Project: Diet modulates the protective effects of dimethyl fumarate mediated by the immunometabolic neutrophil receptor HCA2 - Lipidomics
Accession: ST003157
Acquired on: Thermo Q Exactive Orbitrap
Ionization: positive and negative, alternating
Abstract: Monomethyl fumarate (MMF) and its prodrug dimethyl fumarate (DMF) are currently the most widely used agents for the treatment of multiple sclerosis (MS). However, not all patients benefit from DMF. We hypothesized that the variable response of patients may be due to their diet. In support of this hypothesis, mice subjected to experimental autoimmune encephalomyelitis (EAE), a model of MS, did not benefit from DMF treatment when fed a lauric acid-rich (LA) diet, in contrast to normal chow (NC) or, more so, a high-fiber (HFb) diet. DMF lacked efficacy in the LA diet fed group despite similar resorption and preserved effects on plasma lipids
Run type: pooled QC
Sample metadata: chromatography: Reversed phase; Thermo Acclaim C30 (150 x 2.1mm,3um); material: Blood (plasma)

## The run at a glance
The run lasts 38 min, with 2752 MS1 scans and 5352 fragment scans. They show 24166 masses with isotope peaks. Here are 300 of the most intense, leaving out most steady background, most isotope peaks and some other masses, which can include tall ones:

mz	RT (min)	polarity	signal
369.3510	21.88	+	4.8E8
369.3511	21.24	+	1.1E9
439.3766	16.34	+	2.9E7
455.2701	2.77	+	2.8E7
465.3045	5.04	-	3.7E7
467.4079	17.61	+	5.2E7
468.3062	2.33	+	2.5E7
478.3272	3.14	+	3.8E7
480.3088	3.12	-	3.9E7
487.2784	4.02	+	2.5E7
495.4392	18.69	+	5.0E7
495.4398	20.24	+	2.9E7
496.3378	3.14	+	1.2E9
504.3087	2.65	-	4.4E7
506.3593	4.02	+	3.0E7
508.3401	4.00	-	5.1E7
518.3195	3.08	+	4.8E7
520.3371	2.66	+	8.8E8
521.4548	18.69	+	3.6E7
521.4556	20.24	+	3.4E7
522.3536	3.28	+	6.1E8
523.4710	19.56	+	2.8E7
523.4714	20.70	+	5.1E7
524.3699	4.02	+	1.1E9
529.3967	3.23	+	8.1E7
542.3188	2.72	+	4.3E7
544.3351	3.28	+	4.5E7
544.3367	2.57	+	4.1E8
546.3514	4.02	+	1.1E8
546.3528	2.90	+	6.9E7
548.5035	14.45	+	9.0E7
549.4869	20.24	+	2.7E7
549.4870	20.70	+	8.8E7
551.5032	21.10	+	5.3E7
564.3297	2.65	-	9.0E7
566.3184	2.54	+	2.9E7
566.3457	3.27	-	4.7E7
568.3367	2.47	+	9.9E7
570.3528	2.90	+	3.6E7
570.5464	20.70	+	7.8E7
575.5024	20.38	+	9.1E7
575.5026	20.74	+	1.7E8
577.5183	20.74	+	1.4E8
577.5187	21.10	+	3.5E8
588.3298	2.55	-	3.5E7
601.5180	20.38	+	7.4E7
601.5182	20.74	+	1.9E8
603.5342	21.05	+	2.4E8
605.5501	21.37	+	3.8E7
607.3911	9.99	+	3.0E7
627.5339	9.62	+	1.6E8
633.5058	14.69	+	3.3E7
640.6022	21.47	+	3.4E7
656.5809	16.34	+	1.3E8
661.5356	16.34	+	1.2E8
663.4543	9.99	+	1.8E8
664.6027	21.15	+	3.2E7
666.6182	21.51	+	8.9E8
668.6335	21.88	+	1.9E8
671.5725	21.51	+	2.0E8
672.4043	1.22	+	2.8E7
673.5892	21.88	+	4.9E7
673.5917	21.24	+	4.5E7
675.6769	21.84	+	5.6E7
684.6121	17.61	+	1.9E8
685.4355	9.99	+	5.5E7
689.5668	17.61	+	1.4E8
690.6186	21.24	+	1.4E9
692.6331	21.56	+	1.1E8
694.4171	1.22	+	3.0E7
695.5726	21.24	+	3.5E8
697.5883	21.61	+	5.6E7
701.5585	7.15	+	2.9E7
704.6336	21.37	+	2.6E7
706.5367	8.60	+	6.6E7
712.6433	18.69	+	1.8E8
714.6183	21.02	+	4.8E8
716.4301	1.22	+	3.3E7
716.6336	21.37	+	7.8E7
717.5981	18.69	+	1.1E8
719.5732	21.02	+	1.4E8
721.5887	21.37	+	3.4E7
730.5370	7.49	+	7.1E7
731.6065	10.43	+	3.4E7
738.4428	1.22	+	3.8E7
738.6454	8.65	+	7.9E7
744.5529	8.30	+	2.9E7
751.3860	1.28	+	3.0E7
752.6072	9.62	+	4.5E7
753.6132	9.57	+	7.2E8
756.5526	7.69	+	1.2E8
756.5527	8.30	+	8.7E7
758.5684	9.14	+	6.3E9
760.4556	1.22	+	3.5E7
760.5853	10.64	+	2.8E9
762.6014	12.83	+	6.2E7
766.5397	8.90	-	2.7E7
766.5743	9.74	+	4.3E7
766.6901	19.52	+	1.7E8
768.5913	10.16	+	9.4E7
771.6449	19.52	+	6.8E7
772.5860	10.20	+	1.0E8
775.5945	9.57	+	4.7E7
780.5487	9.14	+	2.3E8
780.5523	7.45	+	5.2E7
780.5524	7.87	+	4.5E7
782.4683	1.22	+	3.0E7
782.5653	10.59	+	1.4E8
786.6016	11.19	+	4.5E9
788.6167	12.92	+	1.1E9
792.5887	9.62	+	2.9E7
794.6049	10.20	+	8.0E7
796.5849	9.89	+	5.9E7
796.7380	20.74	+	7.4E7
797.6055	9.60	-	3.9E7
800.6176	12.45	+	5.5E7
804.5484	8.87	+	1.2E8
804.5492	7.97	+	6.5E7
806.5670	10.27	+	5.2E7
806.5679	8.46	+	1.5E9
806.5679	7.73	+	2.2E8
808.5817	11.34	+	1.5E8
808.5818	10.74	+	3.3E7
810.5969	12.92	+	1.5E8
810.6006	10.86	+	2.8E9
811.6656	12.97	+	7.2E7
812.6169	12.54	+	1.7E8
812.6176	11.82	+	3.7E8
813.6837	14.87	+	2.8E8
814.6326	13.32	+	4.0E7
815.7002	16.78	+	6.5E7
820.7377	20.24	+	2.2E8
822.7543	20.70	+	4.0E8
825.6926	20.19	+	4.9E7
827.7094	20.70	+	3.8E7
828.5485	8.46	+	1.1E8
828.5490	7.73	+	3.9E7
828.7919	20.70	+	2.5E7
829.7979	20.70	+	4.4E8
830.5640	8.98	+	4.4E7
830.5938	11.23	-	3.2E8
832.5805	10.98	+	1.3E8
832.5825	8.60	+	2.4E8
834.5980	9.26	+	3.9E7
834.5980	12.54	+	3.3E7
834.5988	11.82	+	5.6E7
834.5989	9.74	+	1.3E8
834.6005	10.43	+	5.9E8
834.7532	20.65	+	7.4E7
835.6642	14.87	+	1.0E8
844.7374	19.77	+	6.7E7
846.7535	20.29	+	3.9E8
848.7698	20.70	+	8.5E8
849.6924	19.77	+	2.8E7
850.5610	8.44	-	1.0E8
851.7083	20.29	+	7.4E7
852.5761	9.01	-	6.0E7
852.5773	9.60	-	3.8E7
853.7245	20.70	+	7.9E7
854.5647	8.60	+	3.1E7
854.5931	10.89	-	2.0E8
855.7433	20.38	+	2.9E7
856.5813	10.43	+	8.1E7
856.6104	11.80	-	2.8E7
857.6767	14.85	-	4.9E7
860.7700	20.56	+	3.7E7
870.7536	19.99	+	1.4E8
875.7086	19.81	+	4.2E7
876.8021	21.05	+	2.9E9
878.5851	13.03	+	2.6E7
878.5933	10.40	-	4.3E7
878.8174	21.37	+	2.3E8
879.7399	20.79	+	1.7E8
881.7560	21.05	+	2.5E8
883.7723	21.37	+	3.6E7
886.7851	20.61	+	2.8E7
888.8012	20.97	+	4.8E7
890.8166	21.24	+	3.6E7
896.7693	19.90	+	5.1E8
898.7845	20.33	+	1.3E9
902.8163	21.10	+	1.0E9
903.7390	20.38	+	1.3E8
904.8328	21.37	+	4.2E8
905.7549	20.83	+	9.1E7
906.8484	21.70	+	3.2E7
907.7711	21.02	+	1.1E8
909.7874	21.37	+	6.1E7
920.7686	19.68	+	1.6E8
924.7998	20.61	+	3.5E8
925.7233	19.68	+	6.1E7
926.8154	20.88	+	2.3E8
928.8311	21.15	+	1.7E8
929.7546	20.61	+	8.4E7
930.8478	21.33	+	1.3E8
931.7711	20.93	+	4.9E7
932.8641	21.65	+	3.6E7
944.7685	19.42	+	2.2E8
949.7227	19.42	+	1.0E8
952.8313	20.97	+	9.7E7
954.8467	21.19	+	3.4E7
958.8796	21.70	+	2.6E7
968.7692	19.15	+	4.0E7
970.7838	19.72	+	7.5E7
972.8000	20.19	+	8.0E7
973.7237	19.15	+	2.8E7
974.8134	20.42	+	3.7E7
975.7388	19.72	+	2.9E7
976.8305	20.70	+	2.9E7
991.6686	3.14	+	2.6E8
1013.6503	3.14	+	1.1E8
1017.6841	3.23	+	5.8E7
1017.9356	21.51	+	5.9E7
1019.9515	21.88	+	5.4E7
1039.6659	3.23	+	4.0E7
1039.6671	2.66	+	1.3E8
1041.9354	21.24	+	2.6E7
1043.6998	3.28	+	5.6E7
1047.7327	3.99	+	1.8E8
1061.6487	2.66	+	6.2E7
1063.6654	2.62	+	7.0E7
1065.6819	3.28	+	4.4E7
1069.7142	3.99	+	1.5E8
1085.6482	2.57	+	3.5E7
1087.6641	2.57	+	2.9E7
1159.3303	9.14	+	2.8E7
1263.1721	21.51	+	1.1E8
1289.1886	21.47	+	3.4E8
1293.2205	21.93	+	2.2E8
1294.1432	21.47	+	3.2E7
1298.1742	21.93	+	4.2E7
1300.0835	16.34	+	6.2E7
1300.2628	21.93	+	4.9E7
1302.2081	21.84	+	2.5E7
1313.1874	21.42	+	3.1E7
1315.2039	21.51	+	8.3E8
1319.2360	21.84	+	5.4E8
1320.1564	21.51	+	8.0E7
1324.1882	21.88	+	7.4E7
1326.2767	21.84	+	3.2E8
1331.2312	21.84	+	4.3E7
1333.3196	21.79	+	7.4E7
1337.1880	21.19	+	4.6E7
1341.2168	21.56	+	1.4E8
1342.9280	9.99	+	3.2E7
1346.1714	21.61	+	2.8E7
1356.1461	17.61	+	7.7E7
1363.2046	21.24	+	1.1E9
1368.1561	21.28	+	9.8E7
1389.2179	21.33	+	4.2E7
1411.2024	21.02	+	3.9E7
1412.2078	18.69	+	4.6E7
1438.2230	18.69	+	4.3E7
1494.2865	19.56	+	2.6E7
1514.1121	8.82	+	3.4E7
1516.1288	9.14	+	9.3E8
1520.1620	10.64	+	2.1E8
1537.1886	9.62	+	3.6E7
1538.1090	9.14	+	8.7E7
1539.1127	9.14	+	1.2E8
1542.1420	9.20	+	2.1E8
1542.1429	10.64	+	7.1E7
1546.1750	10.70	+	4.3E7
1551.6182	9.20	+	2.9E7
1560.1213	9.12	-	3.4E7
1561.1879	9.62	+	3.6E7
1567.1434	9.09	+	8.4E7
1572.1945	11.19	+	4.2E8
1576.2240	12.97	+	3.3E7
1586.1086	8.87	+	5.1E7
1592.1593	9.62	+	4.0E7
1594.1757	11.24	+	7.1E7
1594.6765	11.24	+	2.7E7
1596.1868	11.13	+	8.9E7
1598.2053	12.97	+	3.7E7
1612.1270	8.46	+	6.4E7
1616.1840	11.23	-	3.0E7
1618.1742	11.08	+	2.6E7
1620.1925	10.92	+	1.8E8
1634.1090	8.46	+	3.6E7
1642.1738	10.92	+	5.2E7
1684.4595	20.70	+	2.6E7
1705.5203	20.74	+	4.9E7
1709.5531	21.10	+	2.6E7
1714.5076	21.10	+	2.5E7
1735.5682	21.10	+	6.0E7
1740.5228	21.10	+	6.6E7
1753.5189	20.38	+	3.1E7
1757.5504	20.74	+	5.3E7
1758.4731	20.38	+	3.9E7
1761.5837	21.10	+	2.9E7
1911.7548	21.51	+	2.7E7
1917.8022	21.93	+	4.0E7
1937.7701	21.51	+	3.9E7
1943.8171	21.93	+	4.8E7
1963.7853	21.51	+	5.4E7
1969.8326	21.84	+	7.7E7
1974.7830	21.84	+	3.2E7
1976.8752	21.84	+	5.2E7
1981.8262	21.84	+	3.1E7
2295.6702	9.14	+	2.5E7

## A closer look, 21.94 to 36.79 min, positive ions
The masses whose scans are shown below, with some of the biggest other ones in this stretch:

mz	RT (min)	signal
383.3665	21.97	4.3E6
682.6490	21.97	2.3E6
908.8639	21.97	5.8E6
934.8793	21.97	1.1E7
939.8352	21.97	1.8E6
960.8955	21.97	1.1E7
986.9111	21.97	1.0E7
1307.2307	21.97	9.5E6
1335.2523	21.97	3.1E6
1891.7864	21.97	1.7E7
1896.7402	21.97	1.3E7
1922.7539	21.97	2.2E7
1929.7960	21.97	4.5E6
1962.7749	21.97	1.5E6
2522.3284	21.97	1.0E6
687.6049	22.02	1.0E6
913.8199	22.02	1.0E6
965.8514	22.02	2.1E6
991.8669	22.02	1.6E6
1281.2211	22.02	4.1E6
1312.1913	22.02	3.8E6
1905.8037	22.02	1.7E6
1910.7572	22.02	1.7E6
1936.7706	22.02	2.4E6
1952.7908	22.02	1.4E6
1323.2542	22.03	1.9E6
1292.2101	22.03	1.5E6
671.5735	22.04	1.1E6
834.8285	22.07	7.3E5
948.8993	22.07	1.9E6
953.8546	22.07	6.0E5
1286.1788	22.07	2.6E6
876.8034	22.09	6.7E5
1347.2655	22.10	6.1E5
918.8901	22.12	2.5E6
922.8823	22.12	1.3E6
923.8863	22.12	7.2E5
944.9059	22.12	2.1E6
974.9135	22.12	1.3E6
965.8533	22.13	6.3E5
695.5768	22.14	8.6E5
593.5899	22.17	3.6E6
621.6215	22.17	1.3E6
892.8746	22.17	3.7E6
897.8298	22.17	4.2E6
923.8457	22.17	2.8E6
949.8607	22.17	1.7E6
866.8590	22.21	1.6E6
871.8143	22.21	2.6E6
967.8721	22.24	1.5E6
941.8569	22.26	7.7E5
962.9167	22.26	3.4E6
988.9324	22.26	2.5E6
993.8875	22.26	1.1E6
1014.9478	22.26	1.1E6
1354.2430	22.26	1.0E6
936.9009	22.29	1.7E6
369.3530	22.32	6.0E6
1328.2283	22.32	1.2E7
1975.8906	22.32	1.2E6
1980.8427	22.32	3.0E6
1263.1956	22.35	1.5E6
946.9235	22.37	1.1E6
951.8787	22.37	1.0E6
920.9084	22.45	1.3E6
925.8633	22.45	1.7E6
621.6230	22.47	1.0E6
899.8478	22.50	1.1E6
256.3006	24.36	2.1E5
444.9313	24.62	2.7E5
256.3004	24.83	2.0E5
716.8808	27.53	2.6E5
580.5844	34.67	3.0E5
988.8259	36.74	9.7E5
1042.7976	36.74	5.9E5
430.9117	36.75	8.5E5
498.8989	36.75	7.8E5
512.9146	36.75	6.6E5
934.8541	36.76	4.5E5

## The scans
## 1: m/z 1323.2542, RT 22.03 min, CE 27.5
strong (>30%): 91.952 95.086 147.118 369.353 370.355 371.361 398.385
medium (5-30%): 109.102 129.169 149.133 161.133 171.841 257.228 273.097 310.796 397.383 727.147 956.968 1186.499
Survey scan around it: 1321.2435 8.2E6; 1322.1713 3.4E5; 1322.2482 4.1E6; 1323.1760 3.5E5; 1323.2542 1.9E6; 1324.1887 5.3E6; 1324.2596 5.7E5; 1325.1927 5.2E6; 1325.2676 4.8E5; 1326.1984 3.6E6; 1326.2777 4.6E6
Low-mass fragments fit 161.133 C12H17+, 149.133 C11H17+, 147.118 C11H15+, 109.102 C8H13+, 95.086 C7H11+.

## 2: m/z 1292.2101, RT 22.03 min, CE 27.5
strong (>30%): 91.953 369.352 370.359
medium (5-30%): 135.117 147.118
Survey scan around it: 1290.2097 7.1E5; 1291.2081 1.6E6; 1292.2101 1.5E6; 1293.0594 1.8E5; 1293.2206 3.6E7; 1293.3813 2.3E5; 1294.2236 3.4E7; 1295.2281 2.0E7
Low-mass fragments fit 147.118 C11H15+, 135.117 C10H15+.

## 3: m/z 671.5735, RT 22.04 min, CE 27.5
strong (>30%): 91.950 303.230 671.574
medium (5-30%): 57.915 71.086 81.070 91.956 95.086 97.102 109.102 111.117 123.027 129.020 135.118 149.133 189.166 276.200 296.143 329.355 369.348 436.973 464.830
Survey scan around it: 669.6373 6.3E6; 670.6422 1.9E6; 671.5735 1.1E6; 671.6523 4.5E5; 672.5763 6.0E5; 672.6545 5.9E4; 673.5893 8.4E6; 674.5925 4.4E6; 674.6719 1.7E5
Ion formula C45H76NaO2+; adduct and structure open. Another ion of the same compound would help confirm this.

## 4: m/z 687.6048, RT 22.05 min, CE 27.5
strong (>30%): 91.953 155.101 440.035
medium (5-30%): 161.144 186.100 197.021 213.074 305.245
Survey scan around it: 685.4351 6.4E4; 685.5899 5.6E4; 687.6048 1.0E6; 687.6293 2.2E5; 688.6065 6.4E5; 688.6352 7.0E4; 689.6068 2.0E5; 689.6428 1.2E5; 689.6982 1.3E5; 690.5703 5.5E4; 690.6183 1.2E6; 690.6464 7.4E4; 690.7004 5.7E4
Ion formula C46H80NaO2+; adduct and structure open. Another ion of the same compound would help confirm this. Much of the strong signal is not assigned to this ion.

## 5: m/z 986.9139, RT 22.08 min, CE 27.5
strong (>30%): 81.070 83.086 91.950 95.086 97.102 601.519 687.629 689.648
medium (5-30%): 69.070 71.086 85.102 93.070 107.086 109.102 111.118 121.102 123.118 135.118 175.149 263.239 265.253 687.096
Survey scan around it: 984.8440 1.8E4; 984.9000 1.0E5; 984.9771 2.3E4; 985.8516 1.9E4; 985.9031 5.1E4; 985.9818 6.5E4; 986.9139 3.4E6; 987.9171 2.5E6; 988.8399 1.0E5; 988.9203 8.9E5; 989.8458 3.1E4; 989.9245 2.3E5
Lipid: TG 60:3 (C63H116O6, [M+NH4]+).
Peak assignments:
- 689.648 = C45H85O4+
- 687.629 = C45H83O4+
- 601.519 = C39H69O4+
- 265.253 = C18H33O+
- 263.239 = C18H31O+
- 175.149 = C13H19+
- 135.118 = C10H15+
- 123.118 = C9H15+
- 121.102 = C9H13+
- 111.118 = C8H15+
- 109.102 = C8H13+
- 107.086 = C8H11+
- 97.102 = C7H13+
- 95.086 = C7H11+
- 93.070 = C7H9+
- 85.102 = C6H13+
- 83.086 = C6H11+
- 81.070 = C6H9+
- 71.086 = C5H11+
- 69.070 = C5H9+

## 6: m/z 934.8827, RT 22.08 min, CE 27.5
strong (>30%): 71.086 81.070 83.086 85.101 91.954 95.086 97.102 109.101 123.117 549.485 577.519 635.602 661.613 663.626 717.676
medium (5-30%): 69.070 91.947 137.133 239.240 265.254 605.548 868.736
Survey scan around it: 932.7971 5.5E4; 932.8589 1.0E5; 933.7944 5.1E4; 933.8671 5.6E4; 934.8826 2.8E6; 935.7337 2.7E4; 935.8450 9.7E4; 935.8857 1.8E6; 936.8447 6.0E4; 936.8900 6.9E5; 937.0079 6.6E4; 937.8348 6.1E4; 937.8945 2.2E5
triacylglycerol; TG 56:1; C59H112O6; [M+NH4]+.
Peak assignments:
- 717.676 = C47H89O4+
- 663.626 = C43H83O4+
- 661.613 = C43H81O4+
- 635.602 = C41H79O4+
- 605.548 = C39H73O4+
- 577.519 = C37H69O4+
- 265.254 = C18H33O+
- 137.133 = C10H17+
- 123.117 = C9H15+
- 109.101 = C8H13+
- 97.102 = C7H13+
- 95.086 = C7H11+
- 85.101 = C6H13+
- 83.086 = C6H11+
- 81.070 = C6H9+
- 71.086 = C5H11+
- 69.070 = C5H9+

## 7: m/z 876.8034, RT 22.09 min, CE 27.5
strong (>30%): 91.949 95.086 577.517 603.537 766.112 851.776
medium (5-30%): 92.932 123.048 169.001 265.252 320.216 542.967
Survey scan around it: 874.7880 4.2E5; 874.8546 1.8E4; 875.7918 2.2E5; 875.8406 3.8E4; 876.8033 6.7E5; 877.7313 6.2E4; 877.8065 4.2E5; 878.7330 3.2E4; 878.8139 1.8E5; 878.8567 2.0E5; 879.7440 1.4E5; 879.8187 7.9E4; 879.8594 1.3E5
Ion formula C55H106NO6+; adduct and structure open.

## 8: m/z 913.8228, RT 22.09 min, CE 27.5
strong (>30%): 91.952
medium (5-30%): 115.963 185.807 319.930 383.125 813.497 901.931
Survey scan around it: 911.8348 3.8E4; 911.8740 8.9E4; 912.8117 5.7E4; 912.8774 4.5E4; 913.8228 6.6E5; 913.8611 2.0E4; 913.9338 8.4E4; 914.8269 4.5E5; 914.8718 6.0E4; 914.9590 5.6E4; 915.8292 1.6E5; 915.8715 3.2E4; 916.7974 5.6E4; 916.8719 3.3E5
Ion formula probably C57H110NaO6+. Another ion of the same compound would help confirm this. Much of the strong signal is not assigned to this ion.

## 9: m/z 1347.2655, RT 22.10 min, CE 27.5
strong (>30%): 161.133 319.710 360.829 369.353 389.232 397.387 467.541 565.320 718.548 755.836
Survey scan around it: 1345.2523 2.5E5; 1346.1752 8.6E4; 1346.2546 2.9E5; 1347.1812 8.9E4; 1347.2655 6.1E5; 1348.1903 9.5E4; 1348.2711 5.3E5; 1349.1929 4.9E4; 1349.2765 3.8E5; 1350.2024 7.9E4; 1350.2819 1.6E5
Ion formula C92H164NO4+; adduct and structure open. Another ion of the same compound would help confirm this.

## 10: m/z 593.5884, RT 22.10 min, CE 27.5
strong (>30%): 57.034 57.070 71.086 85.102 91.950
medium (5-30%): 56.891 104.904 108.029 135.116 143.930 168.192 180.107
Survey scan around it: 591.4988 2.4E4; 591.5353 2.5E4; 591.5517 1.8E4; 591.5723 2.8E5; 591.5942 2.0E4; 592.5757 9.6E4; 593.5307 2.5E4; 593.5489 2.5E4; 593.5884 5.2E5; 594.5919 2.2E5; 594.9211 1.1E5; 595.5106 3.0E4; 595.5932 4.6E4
Ranked ion formulas (unconfirmed): C39H77O3+ 0.54. If right, neutral C39H76O3, [M+H]+. Under C39H77O3+: fragment formulas: 85.102 C6H13+, 71.086 C5H11+, 57.070 C4H9+, 57.034 C3H5O+.

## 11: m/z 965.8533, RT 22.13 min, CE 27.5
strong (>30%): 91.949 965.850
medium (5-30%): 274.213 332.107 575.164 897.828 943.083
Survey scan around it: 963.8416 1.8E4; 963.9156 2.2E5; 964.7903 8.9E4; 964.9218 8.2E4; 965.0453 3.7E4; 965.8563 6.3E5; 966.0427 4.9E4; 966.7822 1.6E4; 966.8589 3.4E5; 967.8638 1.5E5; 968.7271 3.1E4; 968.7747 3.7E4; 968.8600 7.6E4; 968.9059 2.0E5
Ion formula C61H114NaO6+; adduct and structure open. Another ion of the same compound would help confirm this.

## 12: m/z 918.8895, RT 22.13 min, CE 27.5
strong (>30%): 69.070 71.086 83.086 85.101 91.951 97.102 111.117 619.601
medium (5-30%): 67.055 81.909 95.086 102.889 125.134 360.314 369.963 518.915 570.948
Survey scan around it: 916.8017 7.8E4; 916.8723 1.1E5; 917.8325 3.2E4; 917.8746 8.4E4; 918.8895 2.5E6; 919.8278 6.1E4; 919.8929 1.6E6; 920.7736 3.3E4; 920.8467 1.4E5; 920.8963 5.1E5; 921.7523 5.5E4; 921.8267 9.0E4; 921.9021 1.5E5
Ion formula probably C59H116NO5+.
Peak assignments:
- 619.601 = C41H79O3+
- 360.314 = C20H42NO4+
- 125.134 = C9H17+
- 111.117 = C8H15+
- 97.102 = C7H13+
- 95.086 = C7H11+
- 85.101 = C6H13+
- 83.086 = C6H11+
- 71.086 = C5H11+
- 69.070 = C5H9+
- 67.055 = C5H7+

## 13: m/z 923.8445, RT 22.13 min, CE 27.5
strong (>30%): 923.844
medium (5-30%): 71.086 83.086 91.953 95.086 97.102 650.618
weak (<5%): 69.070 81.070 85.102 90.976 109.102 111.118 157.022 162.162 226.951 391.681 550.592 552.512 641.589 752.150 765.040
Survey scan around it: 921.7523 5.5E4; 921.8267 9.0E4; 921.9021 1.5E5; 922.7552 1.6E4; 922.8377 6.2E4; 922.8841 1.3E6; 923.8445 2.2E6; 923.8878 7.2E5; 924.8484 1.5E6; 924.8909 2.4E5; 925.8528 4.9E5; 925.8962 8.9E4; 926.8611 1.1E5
Ion formula probably C59H112NaO5+.
Peak assignments:
- 923.844 = precursor
- 111.118 = C8H15+
- 109.102 = C8H13+
- 97.102 = C7H13+
- 95.086 = C7H11+
- 85.102 = C6H13+
- 83.086 = C6H11+
- 81.070 = C6H9+
- 71.086 = C5H11+
- 69.070 = C5H9+

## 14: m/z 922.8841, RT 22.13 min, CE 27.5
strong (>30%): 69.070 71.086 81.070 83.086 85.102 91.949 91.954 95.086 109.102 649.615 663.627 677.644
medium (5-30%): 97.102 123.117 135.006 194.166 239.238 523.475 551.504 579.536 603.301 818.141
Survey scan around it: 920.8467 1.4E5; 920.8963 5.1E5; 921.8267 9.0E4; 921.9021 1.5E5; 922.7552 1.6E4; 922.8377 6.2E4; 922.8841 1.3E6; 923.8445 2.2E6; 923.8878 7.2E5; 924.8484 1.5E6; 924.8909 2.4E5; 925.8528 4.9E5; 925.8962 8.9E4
Level 3: TG 55:0 | C58H112O6 | [M+NH4]+.
Peak assignments:
- 677.644 = C44H85O4+
- 663.627 = C43H83O4+
- 649.615 = C42H81O4+
- 579.536 = C37H71O4+
- 551.504 = C35H67O4+
- 523.475 = C33H63O4+
- 239.238 = C16H31O+
- 123.117 = C9H15+
- 109.102 = C8H13+
- 97.102 = C7H13+
- 95.086 = C7H11+
- 85.102 = C6H13+
- 83.086 = C6H11+
- 81.070 = C6H9+
- 71.086 = C5H11+
- 69.070 = C5H9+

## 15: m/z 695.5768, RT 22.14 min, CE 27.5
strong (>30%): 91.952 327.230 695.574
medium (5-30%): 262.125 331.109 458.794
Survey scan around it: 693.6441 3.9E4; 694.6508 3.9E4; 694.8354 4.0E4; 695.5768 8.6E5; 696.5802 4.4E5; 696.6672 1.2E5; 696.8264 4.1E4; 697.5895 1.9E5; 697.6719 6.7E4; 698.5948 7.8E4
Ion formula C47H76NaO2+; adduct and structure open. This scan alone may not settle the call.

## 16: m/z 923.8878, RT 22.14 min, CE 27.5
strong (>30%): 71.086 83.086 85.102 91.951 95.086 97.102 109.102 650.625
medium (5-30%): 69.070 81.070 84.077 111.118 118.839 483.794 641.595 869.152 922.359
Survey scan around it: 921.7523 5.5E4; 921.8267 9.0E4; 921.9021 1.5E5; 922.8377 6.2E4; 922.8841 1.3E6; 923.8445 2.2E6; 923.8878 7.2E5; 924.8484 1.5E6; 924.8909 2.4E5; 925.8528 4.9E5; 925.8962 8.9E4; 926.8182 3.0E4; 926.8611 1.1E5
Ion formula C58H116NO6+; adduct and structure open. The selected precursor is its M+1 isotope peak. The spectrum may be mixed.

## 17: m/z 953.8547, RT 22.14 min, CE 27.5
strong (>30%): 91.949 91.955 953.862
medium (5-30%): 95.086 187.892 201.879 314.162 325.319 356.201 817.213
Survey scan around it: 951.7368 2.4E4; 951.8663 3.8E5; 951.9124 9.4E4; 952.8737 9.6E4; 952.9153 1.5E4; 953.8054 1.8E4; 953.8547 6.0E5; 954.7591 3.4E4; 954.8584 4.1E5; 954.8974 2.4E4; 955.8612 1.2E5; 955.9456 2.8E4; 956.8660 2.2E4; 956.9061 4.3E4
Ion formula C60H114NaO6+; adduct and structure open. Another ion of the same compound would help confirm this. Much of the strong signal is not assigned to this ion.

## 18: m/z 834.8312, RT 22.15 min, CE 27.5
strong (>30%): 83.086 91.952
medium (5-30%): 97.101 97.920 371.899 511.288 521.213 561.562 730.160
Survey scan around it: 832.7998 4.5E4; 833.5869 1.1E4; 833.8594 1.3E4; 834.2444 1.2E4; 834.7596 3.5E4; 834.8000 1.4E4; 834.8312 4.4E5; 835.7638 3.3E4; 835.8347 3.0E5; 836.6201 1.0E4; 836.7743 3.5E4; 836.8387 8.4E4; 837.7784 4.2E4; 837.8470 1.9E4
Low-mass fragments fit 97.101 C7H13+, 83.086 C6H11+.

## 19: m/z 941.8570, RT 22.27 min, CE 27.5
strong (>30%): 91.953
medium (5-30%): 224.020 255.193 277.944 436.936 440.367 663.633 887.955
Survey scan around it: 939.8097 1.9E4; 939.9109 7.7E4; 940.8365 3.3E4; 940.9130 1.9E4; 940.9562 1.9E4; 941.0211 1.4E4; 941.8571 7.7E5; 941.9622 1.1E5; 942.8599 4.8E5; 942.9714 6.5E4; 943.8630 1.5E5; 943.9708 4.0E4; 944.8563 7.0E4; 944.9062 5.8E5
Ion formula probably C59H114NaO6+. Another ion of the same compound would help confirm this.

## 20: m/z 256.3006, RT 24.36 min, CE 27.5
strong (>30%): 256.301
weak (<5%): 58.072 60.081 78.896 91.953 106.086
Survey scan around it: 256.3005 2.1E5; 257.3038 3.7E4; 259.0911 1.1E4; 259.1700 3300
Ion formula C17H38N+; adduct and structure open.

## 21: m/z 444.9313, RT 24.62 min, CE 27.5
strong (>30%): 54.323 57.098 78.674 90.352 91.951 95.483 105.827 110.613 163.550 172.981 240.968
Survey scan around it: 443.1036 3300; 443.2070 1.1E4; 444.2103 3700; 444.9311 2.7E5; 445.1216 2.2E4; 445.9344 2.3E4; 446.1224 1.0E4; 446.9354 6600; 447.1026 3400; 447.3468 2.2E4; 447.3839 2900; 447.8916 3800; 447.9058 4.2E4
Reads as inorganic or metal-containing ion.

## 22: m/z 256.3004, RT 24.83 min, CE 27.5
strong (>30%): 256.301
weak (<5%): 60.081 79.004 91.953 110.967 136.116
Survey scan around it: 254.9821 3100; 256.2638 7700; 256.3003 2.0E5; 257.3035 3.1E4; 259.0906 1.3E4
Ion formula C17H38N+; adduct and structure open.

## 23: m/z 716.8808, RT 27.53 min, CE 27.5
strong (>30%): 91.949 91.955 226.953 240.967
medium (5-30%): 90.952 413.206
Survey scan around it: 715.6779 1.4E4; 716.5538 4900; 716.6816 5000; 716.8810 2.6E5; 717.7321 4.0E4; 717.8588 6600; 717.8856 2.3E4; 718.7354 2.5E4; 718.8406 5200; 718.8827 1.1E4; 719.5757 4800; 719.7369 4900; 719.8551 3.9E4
Probably not a sample metabolite as such: salt cluster ion, C11H12O20Na11+.

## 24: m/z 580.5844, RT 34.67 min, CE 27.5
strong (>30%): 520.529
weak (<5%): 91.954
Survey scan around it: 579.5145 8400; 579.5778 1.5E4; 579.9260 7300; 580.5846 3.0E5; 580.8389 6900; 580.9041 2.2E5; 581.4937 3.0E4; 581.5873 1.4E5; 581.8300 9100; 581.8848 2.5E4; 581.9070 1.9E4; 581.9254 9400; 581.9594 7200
Reads as inorganic or metal-containing ion.

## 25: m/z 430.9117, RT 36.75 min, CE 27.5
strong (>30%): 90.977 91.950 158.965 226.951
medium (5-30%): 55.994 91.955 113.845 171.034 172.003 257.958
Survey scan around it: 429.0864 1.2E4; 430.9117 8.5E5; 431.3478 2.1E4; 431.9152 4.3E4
Reads as salt cluster ion.

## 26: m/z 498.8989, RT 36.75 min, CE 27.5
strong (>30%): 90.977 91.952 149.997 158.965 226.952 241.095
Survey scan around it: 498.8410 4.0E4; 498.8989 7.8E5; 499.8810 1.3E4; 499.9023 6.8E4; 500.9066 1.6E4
Reads as salt cluster ion.

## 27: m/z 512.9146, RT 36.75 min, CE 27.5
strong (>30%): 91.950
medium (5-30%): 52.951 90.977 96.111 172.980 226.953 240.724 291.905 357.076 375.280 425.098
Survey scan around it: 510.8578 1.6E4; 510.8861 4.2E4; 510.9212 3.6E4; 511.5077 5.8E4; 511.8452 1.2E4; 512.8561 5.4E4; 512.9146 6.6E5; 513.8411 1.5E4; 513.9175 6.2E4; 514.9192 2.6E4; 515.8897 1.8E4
Reads as inorganic or metal-containing ion.

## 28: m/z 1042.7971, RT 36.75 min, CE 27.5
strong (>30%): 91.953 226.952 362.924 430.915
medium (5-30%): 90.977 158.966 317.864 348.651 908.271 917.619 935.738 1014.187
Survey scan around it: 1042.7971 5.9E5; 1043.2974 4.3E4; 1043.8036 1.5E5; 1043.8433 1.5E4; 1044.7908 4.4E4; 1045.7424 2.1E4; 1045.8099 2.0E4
Reads as salt cluster ion.

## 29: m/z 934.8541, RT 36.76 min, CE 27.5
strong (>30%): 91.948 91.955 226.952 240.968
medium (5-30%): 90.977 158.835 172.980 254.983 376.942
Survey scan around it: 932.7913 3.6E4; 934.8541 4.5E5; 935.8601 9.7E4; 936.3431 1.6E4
Probably not a sample metabolite as such: salt cluster ion, C15H17O26Na14+.

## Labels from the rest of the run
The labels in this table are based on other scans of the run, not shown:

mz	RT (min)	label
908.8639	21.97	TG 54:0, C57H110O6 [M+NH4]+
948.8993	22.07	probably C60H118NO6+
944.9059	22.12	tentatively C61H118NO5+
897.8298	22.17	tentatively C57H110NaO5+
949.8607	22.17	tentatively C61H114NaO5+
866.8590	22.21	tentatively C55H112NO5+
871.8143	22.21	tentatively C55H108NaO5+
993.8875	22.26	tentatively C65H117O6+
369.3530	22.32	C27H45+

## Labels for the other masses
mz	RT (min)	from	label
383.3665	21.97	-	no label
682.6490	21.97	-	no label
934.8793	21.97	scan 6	TG 56:1, C59H112O6 [M+NH4]+
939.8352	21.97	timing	probably [M+Na]+ of the molecule that gives 934.8793 (TG 56:1)
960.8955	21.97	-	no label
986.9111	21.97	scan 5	TG 60:3, C63H116O6 [M+NH4]+
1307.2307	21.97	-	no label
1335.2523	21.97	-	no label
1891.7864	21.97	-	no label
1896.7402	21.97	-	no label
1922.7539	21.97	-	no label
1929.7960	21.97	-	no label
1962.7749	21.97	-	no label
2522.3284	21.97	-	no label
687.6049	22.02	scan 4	probably C46H80NaO2+ (the spectrum may be mixed)
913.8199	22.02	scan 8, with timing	probably [M+Na]+ of the molecule that gives 908.8639 (TG 54:0)
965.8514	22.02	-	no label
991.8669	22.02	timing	probably [M+Na]+ of the molecule that gives 986.9111 (TG 60:3)
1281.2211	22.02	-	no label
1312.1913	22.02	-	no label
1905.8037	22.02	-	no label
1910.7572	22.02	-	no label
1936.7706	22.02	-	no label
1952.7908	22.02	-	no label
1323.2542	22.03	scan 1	no label
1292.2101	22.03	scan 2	no label
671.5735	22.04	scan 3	probably C45H76NaO2+
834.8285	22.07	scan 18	no label
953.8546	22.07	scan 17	probably C60H114NaO6+ (the spectrum may be mixed)
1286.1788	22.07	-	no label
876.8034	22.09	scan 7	probably C55H106NO6+
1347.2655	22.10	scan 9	probably C92H164NO4+
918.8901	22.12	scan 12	tentatively C59H116NO5+
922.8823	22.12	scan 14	TG 55:0, C58H112O6 [M+NH4]+
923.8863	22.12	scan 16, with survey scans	probably an isotope peak of 922.8823
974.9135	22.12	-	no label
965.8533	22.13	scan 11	probably C61H114NaO6+
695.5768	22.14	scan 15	probably C47H76NaO2+
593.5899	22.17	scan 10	no label
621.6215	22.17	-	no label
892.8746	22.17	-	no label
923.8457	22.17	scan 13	tentatively C59H112NaO5+
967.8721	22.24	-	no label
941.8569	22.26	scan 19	tentatively C59H114NaO6+
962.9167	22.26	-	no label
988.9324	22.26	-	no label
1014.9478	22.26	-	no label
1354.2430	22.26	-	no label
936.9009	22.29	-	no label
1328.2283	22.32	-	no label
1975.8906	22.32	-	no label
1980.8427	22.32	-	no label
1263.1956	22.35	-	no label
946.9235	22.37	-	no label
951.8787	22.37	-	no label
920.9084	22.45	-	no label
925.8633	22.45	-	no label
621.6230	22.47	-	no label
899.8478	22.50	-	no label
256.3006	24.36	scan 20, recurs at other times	probably C17H38N+ (perhaps background, or a peak's tail)
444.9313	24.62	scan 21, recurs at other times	probably an inorganic or metal-containing ion (perhaps background, or a peak's tail)
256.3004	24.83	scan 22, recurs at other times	probably C17H38N+ (perhaps background, or a peak's tail)
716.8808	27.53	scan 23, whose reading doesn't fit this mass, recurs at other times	no label (perhaps background, or a peak's tail)
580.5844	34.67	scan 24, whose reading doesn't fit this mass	no label
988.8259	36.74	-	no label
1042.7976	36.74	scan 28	probably a salt cluster ion
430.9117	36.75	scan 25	probably a salt cluster ion
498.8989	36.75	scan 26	probably a salt cluster ion
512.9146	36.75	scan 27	probably an inorganic or metal-containing ion
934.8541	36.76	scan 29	probably a salt cluster ion

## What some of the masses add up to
- At 21.97 min, 2 masses probably come from one molecule, TG 56:1 (C59H112O6): 934.8793 [M+NH4]+ and 939.8352 [M+Na]+.
- At 21.97 min, 2 masses probably come from one molecule, TG 60:3 (C63H116O6): 986.9111 [M+NH4]+ and 991.8669 [M+Na]+.
- At 21.97 min, 2 masses probably come from one molecule, TG 54:0 (C57H110O6): 908.8639 [M+NH4]+ and 913.8199 [M+Na]+.